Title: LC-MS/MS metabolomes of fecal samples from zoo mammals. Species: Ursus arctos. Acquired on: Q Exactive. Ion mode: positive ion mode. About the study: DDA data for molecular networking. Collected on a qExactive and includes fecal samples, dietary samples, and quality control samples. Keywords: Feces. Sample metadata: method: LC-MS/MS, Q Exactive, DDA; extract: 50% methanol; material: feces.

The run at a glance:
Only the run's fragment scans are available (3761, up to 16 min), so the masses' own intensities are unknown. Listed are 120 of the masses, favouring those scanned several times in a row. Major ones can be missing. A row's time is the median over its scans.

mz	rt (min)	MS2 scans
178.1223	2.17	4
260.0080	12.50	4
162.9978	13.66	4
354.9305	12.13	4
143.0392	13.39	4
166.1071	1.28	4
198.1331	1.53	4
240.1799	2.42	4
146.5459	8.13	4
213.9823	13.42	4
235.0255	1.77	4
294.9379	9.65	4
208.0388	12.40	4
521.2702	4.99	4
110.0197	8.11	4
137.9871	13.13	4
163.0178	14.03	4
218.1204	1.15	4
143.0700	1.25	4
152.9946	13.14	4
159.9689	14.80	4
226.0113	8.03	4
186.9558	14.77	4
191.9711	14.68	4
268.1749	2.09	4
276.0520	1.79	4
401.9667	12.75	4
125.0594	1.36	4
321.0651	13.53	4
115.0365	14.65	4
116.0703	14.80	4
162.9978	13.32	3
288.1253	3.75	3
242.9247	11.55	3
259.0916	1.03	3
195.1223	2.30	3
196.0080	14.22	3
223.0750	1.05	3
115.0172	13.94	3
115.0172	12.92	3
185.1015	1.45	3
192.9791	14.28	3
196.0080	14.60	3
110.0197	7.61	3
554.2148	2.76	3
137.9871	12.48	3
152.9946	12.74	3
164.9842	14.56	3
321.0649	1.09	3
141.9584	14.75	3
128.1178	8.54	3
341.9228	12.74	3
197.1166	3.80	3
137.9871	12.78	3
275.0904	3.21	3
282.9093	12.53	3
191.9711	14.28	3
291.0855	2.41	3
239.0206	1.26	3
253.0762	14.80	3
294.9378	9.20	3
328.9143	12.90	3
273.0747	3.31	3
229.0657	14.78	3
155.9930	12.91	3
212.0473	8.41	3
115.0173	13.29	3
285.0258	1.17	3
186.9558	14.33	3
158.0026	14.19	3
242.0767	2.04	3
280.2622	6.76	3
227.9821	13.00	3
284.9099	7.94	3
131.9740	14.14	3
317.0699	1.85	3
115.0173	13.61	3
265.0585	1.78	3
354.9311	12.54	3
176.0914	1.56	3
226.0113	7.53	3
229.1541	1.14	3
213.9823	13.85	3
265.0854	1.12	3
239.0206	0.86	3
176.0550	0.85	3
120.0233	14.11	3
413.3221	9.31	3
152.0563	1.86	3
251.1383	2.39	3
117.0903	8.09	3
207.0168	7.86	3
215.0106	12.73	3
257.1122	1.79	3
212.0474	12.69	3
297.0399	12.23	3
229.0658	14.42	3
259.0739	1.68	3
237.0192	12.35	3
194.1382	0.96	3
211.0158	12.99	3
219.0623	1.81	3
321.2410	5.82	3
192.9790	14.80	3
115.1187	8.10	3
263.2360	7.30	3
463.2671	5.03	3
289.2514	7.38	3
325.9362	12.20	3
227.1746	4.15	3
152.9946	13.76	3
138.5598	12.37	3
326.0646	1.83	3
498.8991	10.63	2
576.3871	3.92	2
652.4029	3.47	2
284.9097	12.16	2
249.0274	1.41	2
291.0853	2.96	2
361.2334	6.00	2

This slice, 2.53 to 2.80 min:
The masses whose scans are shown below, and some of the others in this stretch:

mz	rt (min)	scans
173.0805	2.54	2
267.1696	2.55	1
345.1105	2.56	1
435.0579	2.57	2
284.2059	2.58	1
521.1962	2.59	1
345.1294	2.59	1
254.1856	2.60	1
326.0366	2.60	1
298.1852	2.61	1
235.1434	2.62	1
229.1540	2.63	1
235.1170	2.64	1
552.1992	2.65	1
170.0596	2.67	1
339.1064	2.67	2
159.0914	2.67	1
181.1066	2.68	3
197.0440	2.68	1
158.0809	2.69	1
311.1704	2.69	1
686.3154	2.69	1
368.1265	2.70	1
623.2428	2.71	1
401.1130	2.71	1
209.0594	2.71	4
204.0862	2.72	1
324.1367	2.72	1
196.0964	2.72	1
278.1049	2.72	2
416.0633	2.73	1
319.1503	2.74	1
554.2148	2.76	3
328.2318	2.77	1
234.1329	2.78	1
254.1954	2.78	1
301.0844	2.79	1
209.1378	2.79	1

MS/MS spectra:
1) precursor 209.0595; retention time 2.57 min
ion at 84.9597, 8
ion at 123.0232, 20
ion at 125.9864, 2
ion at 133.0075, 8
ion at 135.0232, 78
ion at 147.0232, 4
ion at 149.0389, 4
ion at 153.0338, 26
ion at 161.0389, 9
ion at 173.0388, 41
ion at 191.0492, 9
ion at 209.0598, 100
Best ion formula, uncertain: C14H9O2+. This scan alone may not settle the call.

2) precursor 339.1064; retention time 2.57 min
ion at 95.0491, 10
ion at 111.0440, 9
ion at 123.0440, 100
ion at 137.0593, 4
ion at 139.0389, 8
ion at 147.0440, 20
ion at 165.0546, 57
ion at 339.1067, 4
Fragment formulas: 165.0546 C9H9O3+, 147.0440 C9H7O2+, 123.0440 C7H7O2+. Composition C16H19O8+; not identified further.

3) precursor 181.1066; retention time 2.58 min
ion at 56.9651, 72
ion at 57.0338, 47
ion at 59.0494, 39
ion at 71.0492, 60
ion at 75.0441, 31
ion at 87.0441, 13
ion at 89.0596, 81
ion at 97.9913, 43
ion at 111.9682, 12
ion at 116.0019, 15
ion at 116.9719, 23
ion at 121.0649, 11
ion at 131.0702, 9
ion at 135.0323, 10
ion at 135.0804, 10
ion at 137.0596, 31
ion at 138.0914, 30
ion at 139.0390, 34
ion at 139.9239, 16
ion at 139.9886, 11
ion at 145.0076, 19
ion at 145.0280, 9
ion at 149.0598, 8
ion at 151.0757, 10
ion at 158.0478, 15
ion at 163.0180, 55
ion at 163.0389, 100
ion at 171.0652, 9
Assigned product ions: 89.0596 C4H9O2+, 71.0492 C4H7O+, 57.0338 C3H5O+. Likely formula C7H16O5 ([M+H]+, ion C7H17O5+). Some main peaks are unassigned, so the spectrum may be mixed.

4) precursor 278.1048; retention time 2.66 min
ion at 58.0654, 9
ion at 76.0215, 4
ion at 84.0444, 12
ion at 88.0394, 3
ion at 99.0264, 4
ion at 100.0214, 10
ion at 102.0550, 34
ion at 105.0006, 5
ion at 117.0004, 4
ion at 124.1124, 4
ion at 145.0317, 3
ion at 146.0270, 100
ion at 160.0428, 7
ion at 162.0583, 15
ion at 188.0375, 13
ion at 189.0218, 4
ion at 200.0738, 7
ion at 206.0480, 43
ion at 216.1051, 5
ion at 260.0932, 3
Likely formula C11H19NO5S ([M+H]+, ion C11H20NO5S+). Class: Carboxylic acids and derivatives.

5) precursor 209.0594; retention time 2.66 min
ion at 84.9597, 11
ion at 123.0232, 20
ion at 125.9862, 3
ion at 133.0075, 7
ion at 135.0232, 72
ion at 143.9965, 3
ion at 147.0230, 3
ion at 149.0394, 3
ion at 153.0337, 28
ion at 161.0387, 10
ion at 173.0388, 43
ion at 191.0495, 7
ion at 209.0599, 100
Best ion formula, uncertain: C14H9O2+. This scan alone may not settle the call.

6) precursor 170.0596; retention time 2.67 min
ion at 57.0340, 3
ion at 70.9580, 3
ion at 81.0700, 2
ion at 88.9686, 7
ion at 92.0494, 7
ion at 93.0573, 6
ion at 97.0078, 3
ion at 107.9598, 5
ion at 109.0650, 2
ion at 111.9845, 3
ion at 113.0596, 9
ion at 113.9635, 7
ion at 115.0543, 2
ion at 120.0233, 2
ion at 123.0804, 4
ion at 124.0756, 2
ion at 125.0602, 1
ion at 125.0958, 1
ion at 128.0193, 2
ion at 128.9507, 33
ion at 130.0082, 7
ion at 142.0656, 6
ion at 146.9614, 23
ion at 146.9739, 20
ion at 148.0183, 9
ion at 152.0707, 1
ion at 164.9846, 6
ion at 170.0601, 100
Composition C11H8NO+; not identified further. This scan alone may not settle the call.

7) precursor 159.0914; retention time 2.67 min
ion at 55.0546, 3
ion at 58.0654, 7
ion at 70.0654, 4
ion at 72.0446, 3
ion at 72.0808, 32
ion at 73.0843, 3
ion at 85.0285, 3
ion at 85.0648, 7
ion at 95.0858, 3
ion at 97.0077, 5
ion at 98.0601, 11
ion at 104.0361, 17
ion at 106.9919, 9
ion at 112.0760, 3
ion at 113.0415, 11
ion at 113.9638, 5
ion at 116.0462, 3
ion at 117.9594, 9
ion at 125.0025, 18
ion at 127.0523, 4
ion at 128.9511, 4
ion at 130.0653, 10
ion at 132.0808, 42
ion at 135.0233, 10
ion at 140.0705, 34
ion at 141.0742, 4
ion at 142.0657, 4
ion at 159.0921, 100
Assigned ions: 132.0808 C9H10N+, 130.0653 C9H8N+. Best ion formula, uncertain: C10H11N2+.

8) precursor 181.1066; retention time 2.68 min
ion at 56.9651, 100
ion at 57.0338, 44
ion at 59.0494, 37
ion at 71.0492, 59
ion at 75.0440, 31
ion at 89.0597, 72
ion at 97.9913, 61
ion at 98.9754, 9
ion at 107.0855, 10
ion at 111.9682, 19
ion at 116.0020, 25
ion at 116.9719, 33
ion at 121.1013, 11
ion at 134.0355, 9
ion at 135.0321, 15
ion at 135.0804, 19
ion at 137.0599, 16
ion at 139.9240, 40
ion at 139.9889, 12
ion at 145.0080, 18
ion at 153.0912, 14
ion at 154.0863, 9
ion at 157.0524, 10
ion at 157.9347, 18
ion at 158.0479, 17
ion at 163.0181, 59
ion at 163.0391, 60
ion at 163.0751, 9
Likely formula C7H16O5 ([M+H]+, ion C7H17O5+). Some main peaks are unassigned, so the spectrum may be mixed.

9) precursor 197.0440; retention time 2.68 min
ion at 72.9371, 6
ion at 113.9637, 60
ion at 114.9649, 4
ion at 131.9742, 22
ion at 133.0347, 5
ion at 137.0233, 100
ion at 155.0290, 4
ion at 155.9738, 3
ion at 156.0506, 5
Best ion formula, uncertain: C9H9O5+.

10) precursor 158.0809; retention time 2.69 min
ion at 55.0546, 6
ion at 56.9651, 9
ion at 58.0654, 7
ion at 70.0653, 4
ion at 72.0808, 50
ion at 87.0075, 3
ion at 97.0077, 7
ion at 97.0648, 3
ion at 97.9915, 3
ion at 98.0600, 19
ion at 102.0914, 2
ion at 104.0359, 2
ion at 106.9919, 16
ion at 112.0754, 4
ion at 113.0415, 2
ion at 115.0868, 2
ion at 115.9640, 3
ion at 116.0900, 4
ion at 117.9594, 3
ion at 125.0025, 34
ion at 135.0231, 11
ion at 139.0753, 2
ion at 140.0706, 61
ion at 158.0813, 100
Composition C7H12NO3+; not identified further. This scan alone may not settle the call.
Chance of each structure for C7H13NO4 [M+H-H2O]+:
- 2-aminoheptanedioic acid, NC(CCCCC(=O)O)C(=O)O, p=0.23
- other, p=0.77

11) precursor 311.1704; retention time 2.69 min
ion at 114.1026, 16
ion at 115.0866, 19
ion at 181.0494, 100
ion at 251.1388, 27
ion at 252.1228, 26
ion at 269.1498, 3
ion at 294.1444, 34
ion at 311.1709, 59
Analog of Coumaroyl agmatine (NC(N)=NCCCCNC(=O)C=Cc1ccc(O)cc1); mass difference +34.0055, +H2O2. That gives C14H22N4O4 ([M+H]+). The formula is firmer than the structure.

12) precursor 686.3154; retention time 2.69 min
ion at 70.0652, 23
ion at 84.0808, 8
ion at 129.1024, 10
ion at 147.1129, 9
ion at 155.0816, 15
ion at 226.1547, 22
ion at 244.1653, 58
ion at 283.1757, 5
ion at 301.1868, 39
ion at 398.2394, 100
Likely formula C29H47N7O10S ([M+H]+, ion C29H48N7O10S+). Class: Polypeptides.
Chance of each structure for C29H47N7O10S [M+H]+:
- CSCCC(NC(C)=O)C(=O)NC(CC(=O)O)C(=O)N1CCCC1C(=O)NCC(=O)N1CCCC1C(=O)NC(CCCCN)C(=O)O (in silico), p=0.21
- other, p=0.79

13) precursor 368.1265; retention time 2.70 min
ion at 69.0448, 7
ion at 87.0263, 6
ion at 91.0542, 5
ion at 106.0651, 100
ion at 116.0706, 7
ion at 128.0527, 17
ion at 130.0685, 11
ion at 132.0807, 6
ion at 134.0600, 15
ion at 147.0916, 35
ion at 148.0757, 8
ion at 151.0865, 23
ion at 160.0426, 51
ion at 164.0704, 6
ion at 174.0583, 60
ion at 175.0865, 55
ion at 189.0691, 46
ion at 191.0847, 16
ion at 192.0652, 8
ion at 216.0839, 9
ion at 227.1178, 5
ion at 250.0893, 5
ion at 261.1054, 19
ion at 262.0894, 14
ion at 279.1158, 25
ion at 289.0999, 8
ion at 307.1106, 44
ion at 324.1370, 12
[M+H]+ of C16H21N3O5S; a weak lead is CC1(C)SC(C(NC(=O)C(N)c2ccccc2)C(=O)O)NC1C(=O)O or something close to it. Class: Carboxylic acids and derivatives.

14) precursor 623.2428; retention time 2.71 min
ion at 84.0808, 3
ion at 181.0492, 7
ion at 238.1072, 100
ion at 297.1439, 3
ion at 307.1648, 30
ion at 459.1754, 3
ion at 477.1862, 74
Tentative formulas, best first: C29H39N2O13+, score 0.49. Mass differences fit C6H10O4 to 477.1862.

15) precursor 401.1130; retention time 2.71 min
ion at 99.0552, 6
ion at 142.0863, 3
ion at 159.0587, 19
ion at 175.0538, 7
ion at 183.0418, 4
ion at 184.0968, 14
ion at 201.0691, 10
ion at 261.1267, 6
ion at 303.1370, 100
[M+H]+ of C13H25N2O8PS; best candidate, uncertain: S-acetylphosphopantotheine, CC(=O)SCCNC(=O)CCNC(=O)C(O)C(C)(C)COP(=O)(O)O.
Chance of each structure for C13H25N2O8PS [M+H]+:
- S-acetylphosphopantotheine, CC(=O)SCCNC(=O)CCNC(=O)C(O)C(C)(C)COP(=O)(O)O, p=0.70
- other, p=0.30

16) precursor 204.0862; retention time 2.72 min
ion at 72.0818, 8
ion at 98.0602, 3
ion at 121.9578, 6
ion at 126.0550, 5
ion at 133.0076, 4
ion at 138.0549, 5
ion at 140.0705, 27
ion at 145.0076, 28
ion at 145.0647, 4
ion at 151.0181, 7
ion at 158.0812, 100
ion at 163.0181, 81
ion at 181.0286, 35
Best ion formula, uncertain: C8H14NO5+. This spectrum alone may not be enough to confirm it. Some main peaks are unassigned, so the spectrum may be mixed.

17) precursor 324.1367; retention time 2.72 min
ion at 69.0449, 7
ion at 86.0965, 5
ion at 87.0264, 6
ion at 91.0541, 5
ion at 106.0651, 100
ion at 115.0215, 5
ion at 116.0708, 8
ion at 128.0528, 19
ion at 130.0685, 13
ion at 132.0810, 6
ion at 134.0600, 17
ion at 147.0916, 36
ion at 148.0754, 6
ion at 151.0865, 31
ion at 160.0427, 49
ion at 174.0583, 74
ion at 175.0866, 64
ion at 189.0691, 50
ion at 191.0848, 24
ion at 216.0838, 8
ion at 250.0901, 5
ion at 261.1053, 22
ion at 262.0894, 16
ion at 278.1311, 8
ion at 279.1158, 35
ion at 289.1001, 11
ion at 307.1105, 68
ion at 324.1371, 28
Likely CC1(C)SC(CNC(=O)C(N)c2ccccc2)NC1C(=O)O (C15H21N3O3S, [M+H]+).
Chance of each structure for C15H21N3O3S [M+H]+:
- CC1(C)SC(CNC(=O)C(N)c2ccccc2)NC1C(=O)O, p=0.71
- other, p=0.29

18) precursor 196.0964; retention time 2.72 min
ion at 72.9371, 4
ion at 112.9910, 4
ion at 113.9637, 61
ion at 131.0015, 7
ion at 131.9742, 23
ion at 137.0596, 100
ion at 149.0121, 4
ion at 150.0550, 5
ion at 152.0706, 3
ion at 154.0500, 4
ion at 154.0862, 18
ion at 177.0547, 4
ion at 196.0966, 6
[M+H]+ of C10H13NO3; a weak lead is N-Acetyldopamine, CC(=O)NCCc1ccc(O)c(O)c1 or something close to it.
Chance of each structure for C10H13NO3 [M+H]+:
- N-Acetyldopamine, CC(=O)NCCc1ccc(O)c(O)c1, p=0.42
- other, p=0.58

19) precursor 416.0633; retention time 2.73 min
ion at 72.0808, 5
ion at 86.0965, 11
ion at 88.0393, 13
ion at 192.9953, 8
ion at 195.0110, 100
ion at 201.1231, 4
Small ions: 88.0393 C3H6NO2+, 86.0965 C5H12N+.

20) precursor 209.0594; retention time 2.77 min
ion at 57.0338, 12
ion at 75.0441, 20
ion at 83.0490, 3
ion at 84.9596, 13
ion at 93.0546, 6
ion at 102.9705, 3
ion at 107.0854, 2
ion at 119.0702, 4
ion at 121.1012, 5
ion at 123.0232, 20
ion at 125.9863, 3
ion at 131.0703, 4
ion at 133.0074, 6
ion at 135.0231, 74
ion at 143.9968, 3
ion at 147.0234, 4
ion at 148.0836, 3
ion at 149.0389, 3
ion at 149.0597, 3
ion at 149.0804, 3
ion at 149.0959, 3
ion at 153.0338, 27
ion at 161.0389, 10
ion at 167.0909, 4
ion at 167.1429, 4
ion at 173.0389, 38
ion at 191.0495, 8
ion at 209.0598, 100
Best ion formula, uncertain: C14H9O2+.

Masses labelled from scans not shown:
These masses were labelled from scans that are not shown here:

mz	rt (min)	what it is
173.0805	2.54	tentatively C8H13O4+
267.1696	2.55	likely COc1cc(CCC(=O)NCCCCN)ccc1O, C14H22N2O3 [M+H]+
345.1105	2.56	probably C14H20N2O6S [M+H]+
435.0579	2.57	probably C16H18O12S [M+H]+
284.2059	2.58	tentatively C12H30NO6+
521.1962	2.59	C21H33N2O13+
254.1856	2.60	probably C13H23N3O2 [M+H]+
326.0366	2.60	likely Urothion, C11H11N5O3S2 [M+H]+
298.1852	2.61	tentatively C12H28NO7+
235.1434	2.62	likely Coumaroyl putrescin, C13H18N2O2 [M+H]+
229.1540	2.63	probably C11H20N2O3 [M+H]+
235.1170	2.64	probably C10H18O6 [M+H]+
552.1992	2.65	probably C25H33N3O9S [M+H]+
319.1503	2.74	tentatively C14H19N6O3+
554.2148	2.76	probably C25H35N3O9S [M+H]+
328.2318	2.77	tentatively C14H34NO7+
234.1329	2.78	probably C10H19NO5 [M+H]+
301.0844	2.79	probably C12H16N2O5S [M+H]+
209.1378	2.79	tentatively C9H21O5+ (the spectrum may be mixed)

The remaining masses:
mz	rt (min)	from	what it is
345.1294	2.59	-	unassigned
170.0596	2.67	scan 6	probably C11H8NO+
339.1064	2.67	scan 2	C16H19O8+
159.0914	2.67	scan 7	tentatively C10H11N2+
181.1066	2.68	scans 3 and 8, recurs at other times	probably C7H16O5 [M+H]+ (the spectrum may be mixed) (perhaps background, or a peak's tail)
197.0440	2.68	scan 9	tentatively C9H9O5+
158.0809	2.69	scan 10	probably C7H12NO3+
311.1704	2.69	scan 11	probably C14H22N4O4 [M+H]+
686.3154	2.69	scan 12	probably C29H47N7O10S [M+H]+
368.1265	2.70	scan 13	tentatively CC1(C)SC(C(NC(=O)C(N)c2ccccc2)C(=O)O)NC1C(=O)O or an isomer, C16H21N3O5S [M+H]+
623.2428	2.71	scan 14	unassigned
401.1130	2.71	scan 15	tentatively S-acetylphosphopantotheine, C13H25N2O8PS [M+H]+
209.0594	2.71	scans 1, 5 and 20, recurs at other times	tentatively C14H9O2+ (perhaps background, or a peak's tail)
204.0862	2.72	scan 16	tentatively C8H14NO5+ (the spectrum may be mixed)
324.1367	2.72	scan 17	likely CC1(C)SC(CNC(=O)C(N)c2ccccc2)NC1C(=O)O, C15H21N3O3S [M+H]+
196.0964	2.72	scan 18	tentatively N-Acetyldopamine or an isomer, C10H13NO3 [M+H]+
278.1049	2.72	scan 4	probably C11H19NO5S [M+H]+
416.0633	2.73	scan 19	unassigned
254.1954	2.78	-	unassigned